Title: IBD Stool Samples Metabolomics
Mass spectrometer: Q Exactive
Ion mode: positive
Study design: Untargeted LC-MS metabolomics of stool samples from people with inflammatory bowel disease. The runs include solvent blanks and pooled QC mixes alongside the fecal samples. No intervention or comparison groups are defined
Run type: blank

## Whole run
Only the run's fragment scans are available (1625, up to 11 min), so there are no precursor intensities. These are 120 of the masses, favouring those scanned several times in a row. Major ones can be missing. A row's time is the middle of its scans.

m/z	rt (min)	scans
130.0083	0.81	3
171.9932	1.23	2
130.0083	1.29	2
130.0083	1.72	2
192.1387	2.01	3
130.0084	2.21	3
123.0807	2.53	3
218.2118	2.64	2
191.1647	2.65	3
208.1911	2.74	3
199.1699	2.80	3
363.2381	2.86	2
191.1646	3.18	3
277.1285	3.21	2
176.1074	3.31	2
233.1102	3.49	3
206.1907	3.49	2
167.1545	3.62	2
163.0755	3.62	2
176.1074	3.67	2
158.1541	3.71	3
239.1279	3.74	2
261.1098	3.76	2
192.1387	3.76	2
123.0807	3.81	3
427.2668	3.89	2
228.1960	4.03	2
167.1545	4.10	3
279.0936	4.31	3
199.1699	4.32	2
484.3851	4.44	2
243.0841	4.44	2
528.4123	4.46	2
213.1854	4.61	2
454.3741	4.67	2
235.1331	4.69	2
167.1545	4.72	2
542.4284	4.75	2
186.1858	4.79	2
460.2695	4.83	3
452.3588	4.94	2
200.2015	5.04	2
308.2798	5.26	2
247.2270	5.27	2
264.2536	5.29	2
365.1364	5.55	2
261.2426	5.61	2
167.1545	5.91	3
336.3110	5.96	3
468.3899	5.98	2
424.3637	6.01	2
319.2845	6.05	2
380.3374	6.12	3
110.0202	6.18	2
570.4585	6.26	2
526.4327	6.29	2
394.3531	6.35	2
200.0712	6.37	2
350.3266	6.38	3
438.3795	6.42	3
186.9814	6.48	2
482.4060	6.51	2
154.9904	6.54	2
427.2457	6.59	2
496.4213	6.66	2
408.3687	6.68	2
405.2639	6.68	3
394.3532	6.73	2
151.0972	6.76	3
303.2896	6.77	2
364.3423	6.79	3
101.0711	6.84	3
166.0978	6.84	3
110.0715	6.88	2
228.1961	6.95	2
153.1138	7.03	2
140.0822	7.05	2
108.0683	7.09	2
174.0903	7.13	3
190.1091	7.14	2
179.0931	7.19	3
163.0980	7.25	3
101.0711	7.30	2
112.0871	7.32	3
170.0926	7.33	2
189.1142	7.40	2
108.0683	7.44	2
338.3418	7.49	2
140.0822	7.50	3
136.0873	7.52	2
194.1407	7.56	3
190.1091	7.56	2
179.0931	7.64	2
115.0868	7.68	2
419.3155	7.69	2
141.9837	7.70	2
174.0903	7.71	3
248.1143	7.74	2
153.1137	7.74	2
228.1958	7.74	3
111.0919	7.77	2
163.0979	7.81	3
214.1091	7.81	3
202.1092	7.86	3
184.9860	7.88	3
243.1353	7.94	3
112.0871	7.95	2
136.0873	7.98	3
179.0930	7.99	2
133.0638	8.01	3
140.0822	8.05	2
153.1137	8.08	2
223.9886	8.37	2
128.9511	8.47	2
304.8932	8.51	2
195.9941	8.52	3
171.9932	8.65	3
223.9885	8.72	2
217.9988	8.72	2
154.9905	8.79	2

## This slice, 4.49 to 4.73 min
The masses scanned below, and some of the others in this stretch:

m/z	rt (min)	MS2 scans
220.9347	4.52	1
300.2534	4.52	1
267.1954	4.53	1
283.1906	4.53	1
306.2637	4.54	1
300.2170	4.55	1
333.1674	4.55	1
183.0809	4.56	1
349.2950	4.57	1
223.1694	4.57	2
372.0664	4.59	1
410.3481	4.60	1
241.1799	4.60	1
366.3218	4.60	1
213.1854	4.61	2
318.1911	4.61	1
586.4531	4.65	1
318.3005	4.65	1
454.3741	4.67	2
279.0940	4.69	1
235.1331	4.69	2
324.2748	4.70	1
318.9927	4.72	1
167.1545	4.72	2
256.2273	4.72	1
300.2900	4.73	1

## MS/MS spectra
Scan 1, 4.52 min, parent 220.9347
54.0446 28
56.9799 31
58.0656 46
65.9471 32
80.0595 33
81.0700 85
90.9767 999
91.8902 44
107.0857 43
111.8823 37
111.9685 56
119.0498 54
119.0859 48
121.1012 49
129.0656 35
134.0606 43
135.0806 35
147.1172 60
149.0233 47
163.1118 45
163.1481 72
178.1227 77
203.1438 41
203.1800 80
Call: Formula: undetermined. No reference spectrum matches.

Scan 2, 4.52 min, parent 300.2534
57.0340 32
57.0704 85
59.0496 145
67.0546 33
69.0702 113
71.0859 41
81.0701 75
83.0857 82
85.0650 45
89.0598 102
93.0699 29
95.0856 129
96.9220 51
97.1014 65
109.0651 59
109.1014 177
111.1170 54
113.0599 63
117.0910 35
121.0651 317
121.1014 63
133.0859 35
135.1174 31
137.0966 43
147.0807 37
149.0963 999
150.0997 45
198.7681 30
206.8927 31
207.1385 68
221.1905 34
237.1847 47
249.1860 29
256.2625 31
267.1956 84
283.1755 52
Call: C17H34NO3+; most likely C17H30O3 as [M+NH4]+. No structure assigned. (p = 0.86).
Fragment ions: 57.0704 C4H9+ | 59.0496 C3H7O+ | 69.0702 C5H9+ | 71.0859 C5H11+ | 81.0701 C6H9+ | 83.0857 C6H11+ | 85.0650 C5H9O+ | 95.0856 C7H11+ | 97.1014 C7H13+ | 109.0651 C7H9O+ | 109.1014 C8H13+ loss of C9H21NO3 | 111.1170 C8H15+ loss of C9H19NO3 | 113.0599 C6H9O2+ loss of C11H25NO | 121.0651 C8H9O+ | 121.1014 C9H13+ | 137.0966 C9H13O+ | 149.0963 C10H13O+ | 237.1847 C15H25O2+

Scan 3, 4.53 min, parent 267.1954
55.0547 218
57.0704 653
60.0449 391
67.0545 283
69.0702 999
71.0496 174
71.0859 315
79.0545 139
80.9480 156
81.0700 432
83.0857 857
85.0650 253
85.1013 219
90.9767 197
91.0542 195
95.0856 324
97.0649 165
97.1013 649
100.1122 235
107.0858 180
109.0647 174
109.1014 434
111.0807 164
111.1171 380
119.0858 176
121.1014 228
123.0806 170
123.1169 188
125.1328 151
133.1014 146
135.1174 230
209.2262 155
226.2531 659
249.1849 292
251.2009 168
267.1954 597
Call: Ion formula C16H27O3+; adduct and structure open. (p = 0.99).
Fragment ions: 55.0547 C4H7+ | 57.0704 C4H9+ | 67.0545 C5H7+ | 69.0702 C5H9+ loss of C11H18O3 | 71.0496 C4H7O+ loss of C12H20O2 | 71.0859 C5H11+ loss of C11H16O3 | 79.0545 C6H7+ loss of C10H20O3 | 81.0700 C6H9+ loss of C10H18O3 | 83.0857 C6H11+ loss of C10H16O3 | 85.0650 C5H9O+ loss of C11H18O2 | 85.1013 C6H13+ loss of C10H14O3 | 91.0542 C7H7+ loss of C9H20O3 | 95.0856 C7H11+ loss of C9H16O3 | 97.0649 C6H9O+ loss of C10H18O2 | 97.1013 C7H13+ loss of C9H14O3 | 107.0858 C8H11+ loss of C8H16O3 | 109.0647 C7H9O+ loss of C9H18O2 | 109.1014 C8H13+ loss of C8H14O3 | 111.0807 C7H11O+ loss of C9H16O2 | 111.1171 C8H15+ loss of C8H12O3 | 119.0858 C9H11+ loss of C7H16O3 | 121.1014 C9H13+ loss of C7H14O3 | 123.0806 C8H11O+ loss of C8H16O2 | 123.1169 C9H15+ loss of C7H12O3 | 125.1328 C9H17+ loss of C7H10O3 | 133.1014 C10H13+ loss of C6H14O3 | 135.1174 C10H15+ loss of C6H12O3 | 249.1849 C16H25O2+ loss of H2O | 267.1954 C16H27O3+ (precursor)

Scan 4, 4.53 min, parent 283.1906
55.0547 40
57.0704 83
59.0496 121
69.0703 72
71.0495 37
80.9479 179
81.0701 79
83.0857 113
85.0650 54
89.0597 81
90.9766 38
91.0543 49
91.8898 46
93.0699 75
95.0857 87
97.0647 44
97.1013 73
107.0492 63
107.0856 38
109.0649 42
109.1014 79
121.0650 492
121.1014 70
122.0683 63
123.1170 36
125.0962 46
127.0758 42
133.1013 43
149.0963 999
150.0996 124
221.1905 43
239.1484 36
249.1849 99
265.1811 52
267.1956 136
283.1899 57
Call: C16H27O4+; most likely C16H26O4 as [M+H]+. No structure assigned. (p = 0.91).
Fragment ions: 57.0704 C4H9+ | 59.0496 C3H7O+ | 69.0703 C5H9+ | 81.0701 C6H9+ | 83.0857 C6H11+ | 85.0650 C5H9O+ loss of C11H18O3 | 91.0543 C7H7+ loss of C9H20O4 | 93.0699 C7H9+ loss of C9H18O4 | 95.0857 C7H11+ loss of C9H16O4 | 97.0647 C6H9O+ loss of C10H18O3 | 97.1013 C7H13+ loss of C9H14O4 | 107.0492 C7H7O+ loss of C9H20O3 | 109.0649 C7H9O+ loss of C9H18O3 | 109.1014 C8H13+ loss of C8H14O4 | 121.0650 C8H9O+ loss of C8H18O3 | 121.1014 C9H13+ loss of C7H14O4 | 125.0962 C8H13O+ loss of C8H14O3 | 127.0758 C7H11O2+ loss of C9H16O2 | 133.1013 C10H13+ loss of C6H14O4 | 149.0963 C10H13O+ loss of C6H14O3 | 221.1905 C15H25O+ loss of CH2O3 | 265.1811 C16H25O3+ loss of H2O | 283.1899 C16H27O4+ (precursor)

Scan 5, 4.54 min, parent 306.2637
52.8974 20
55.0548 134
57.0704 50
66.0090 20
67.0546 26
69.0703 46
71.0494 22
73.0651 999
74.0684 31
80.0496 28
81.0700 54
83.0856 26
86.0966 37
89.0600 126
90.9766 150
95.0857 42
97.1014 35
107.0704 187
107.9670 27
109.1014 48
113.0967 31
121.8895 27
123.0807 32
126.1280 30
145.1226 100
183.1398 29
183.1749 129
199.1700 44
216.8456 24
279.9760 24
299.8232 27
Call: Tentative composition C16H36NO4+. (p = 0.51).
Fragment ions: 55.0548 C4H7+ | 57.0704 C4H9+ | 69.0703 C5H9+ | 73.0651 C4H9O+ | 81.0700 C6H9+ | 95.0857 C7H11+ | 107.0704 C4H11O3+ loss of C12H25NO | 109.1014 C8H13+ | 145.1226 C8H17O2+ loss of C8H19NO2

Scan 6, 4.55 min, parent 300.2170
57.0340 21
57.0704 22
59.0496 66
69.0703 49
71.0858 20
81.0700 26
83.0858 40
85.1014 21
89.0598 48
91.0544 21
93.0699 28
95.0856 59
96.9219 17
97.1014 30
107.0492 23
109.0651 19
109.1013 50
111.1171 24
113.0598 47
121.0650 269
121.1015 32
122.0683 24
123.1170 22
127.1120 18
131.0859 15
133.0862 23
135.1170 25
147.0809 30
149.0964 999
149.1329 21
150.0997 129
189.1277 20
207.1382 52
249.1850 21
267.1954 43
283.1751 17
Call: Elutes with scan 4, and together they fit one molecule, C16H26O4, as [M+H]+ there and [M+NH4]+ here. So this ion is probably C16H30NO4+.
Fragment ions: 59.0496 C3H7O+ | 69.0703 C5H9+ | 95.0856 C7H11+ | 109.1013 C8H13+ loss of C8H17NO4 | 113.0598 C6H9O2+ loss of C10H21NO2 | 121.0650 C8H9O+ | 149.0964 C10H13O+ | 207.1382 C13H19O2+

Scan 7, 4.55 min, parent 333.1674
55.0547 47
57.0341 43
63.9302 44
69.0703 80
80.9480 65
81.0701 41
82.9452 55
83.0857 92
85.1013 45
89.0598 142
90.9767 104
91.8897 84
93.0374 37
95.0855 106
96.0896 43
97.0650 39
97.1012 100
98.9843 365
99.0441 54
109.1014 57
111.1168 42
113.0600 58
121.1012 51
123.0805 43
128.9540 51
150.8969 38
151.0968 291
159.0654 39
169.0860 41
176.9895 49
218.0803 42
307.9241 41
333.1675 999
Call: Tentative composition C17H26NaO5+. (p = 0.65).
Fragment ions: 55.0547 C4H7+ | 57.0341 C3H5O+ | 69.0703 C5H9+ | 81.0701 C6H9+ | 83.0857 C6H11+ | 85.1013 C6H13+ | 95.0855 C7H11+ | 97.0650 C6H9O+ | 97.1012 C7H13+ | 99.0441 C5H7O2+ | 109.1014 C8H13+ | 111.1168 C8H15+ | 113.0600 C6H9O2+ | 121.1012 C9H13+ | 123.0805 C8H11O+ | 151.0968 C6H15O4+ loss of C11H11NaO | 159.0654 C7H11O4+ loss of C10H15NaO | 169.0860 C9H13O3+ loss of C8H13NaO2 | 333.1675 C17H26NaO5+ (precursor)

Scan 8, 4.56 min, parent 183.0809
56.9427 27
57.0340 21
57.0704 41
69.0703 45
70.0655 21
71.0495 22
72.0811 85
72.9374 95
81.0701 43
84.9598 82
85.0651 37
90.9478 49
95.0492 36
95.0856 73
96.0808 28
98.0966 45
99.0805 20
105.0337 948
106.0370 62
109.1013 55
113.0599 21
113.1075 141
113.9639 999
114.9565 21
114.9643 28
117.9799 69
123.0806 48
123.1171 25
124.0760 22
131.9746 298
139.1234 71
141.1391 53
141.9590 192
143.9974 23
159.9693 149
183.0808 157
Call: [M+H]+ of C13H10O: Benzophenone, O=C(c1ccccc1)c1ccccc1. Some main peaks are unassigned, so the spectrum may be mixed.

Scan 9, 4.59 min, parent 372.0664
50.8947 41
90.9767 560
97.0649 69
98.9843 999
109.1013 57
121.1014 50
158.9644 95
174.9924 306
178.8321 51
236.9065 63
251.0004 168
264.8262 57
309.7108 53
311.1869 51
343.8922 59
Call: Reads as inorganic or metal-containing ion. (p = 0.80)

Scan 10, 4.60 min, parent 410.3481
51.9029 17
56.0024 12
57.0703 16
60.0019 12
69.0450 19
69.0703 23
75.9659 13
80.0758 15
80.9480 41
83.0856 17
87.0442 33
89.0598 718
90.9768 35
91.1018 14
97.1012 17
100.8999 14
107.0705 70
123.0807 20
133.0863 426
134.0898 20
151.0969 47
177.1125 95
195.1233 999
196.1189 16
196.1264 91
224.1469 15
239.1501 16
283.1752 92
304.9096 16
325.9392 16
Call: C21H48NO6+; most likely C21H44O6 as [M+NH4]+. No structure assigned. (p = 0.82).
Fragment ions: 107.0705 C4H11O3+ | 151.0969 C6H15O4+ | 195.1233 C8H19O5+

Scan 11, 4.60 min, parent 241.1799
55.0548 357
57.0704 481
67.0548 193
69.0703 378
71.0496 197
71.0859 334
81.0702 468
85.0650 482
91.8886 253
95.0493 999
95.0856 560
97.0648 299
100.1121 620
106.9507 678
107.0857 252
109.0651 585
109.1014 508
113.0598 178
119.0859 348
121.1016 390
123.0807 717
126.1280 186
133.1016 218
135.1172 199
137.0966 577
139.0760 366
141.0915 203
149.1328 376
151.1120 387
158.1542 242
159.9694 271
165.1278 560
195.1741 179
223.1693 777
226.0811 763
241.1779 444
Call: Ion formula C14H25O3+; adduct and structure open. (p = 0.98).
Fragment ions: 55.0548 C4H7+ loss of C10H18O3 | 57.0704 C4H9+ loss of C10H16O3 | 67.0548 C5H7+ loss of C9H18O3 | 69.0703 C5H9+ loss of C9H16O3 | 71.0496 C4H7O+ loss of C10H18O2 | 71.0859 C5H11+ loss of C9H14O3 | 81.0702 C6H9+ loss of C8H16O3 | 85.0650 C5H9O+ loss of C9H16O2 | 95.0493 C6H7O+ loss of C8H18O2 | 95.0856 C7H11+ loss of C7H14O3 | 97.0648 C6H9O+ loss of C8H16O2 | 107.0857 C8H11+ loss of C6H14O3 | 109.0651 C7H9O+ loss of C7H16O2 | 109.1014 C8H13+ loss of C6H12O3 | 113.0598 C6H9O2+ loss of C8H16O | 119.0859 C9H11+ | 121.1016 C9H13+ loss of C5H12O3 | 123.0807 C8H11O+ loss of C6H14O2 | 135.1172 C10H15+ loss of C4H10O3 | 137.0966 C9H13O+ loss of C5H12O2 | 139.0760 C8H11O2+ loss of C6H14O | 141.0915 C8H13O2+ loss of C6H12O | 149.1328 C11H17+ loss of C3H8O3 | 151.1120 C10H15O+ loss of C4H10O2 | 165.1278 C11H17O+ loss of C3H8O2 | 195.1741 C13H23O+ loss of CH2O2 | 223.1693 C14H23O2+ loss of H2O | 241.1779 C14H25O3+ (precursor)

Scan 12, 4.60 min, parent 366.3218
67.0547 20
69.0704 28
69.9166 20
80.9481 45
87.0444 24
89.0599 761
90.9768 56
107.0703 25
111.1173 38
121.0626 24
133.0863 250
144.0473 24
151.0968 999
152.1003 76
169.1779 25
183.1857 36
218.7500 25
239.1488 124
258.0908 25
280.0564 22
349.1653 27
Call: Ion formula C19H44NO5+; adduct and structure open. Another ion of the same compound would help confirm this. (p = 0.95).
Fragment ions: 151.0968 C6H15O4+

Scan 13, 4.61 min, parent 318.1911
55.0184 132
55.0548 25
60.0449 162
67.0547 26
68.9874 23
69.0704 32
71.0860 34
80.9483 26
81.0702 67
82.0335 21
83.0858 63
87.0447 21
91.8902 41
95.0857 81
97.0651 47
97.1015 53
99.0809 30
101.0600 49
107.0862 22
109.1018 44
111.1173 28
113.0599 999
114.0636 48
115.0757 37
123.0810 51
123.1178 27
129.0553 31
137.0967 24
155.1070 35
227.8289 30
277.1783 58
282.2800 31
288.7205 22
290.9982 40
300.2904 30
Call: Candidate ion formulas, none certain: C15H28NO6+, score 0.77. If right, neutral C15H27NO6, [M+H]+. If C15H28NO6+: fragment formulas: 123.0810 C8H11O+, 113.0599 C6H9O2+, 109.1018 C8H13+, 101.0600 C5H9O2+, 97.1015 C7H13+, 97.0651 C6H9O+, 95.0857 C7H11+, 83.0858 C6H11+, 81.0702 C6H9+, 60.0449 C2H6NO+, 55.0184 C3H3O+. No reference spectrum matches.

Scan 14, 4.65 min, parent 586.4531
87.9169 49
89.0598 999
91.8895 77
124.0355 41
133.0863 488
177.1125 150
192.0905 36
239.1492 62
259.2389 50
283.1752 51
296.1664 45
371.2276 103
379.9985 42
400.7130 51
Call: C29H64NO10+; most likely C29H60O10 as [M+NH4]+. No structure assigned. (p = 0.81).
Fragment ions: 89.0598 C4H9O2+ | 133.0863 C6H13O3+ | 177.1125 C8H17O4+ | 239.1492 C10H23O6+ | 283.1752 C12H27O7+ | 371.2276 C16H35O9+

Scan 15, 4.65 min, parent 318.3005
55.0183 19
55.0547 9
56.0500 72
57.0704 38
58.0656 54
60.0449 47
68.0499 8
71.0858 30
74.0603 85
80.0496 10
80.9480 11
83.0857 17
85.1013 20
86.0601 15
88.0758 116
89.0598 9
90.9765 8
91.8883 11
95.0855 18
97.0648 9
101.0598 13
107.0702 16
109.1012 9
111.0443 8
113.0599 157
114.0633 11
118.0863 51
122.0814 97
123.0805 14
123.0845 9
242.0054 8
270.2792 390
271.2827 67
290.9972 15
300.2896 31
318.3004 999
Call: Ion formula C18H40NO3+; adduct and structure open. (p = 0.96).
Fragment ions: 55.0183 C3H3O+ | 56.0500 C3H6N+ | 57.0704 C4H9+ | 58.0656 C3H8N+ | 60.0449 C2H6NO+ | 71.0858 C5H11+ | 74.0603 C3H8NO+ | 83.0857 C6H11+ | 85.1013 C6H13+ | 88.0758 C4H10NO+ | 95.0855 C7H11+ | 107.0702 C4H11O3+ | 113.0599 C6H9O2+ | 118.0863 C5H12NO2+ | 122.0814 C4H12NO3+ loss of C14H28 | 270.2792 C17H36NO+ loss of CH4O2 | 300.2896 C18H38NO2+ loss of H2O | 318.3004 C18H40NO3+ (precursor)

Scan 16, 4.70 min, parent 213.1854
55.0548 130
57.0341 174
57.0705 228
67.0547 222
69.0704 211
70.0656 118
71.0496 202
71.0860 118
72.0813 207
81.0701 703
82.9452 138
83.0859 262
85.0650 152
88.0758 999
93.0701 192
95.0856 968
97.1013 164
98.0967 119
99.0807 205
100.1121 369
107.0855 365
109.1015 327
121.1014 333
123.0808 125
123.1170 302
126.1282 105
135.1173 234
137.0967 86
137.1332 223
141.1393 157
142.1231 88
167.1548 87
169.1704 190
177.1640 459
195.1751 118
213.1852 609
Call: Neutral losses: H2O to 195.1751, 2 H2O to 177.1640. By mass alone: 169.1704 C10H21N2+, 167.1548 C10H19N2+, 142.1231 C8H16NO+, 141.1393 C8H17N2+, 137.1332 C10H17+, 123.1170 C9H15+, 109.1015 C8H13+, 99.0807 C6H11O+, 97.1013 C7H13+, 95.0856 C7H11+, 85.0650 C5H9O+, 83.0859 C6H11+, 81.0701 C6H9+, 71.0860 C5H11+, 71.0496 C4H7O+, 69.0704 C5H9+, 67.0547 C5H7+, 55.0548 C4H7+. Formula: undetermined. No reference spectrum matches.

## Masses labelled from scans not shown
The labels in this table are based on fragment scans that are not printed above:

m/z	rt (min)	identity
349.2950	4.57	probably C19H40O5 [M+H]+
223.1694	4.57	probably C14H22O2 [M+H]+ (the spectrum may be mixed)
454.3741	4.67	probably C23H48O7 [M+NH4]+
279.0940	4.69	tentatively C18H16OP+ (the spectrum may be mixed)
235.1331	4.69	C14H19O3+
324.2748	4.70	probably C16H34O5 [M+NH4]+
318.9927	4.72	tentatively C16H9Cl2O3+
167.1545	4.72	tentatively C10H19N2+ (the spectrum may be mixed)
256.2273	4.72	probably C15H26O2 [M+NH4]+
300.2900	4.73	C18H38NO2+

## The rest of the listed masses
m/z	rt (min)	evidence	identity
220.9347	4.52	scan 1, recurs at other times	not assigned (perhaps background, or a peak's tail)
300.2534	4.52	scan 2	probably C17H30O3 [M+NH4]+
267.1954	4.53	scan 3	C16H27O3+
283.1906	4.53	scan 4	probably C16H26O4 [M+H]+
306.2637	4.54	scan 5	tentatively C16H36NO4+
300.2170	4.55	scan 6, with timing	probably [M+NH4]+ of the molecule that gives 283.1906 (C16H26O4)
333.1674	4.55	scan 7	tentatively C17H26NaO5+
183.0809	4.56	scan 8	likely Benzophenone, C13H10O [M+H]+ (the spectrum may be mixed), usually a lab contaminant
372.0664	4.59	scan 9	probably an inorganic or metal-containing ion
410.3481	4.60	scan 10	probably C21H44O6 [M+NH4]+
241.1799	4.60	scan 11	C14H25O3+
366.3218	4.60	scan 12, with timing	probably [M+NH4]+ of the molecule that gives 349.2950 (C19H40O5)
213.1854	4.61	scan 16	not assigned
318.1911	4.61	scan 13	not assigned
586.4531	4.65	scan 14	probably C29H60O10 [M+NH4]+
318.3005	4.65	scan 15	C18H40NO3+

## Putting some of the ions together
- At 4.53 min, 2 masses probably come from one molecule, C16H26O4: 283.1906 [M+H]+ and 300.2170 [M+NH4]+.
- At 4.57 min, 2 masses probably come from one molecule, C19H40O5: 349.2950 [M+H]+ and 366.3218 [M+NH4]+.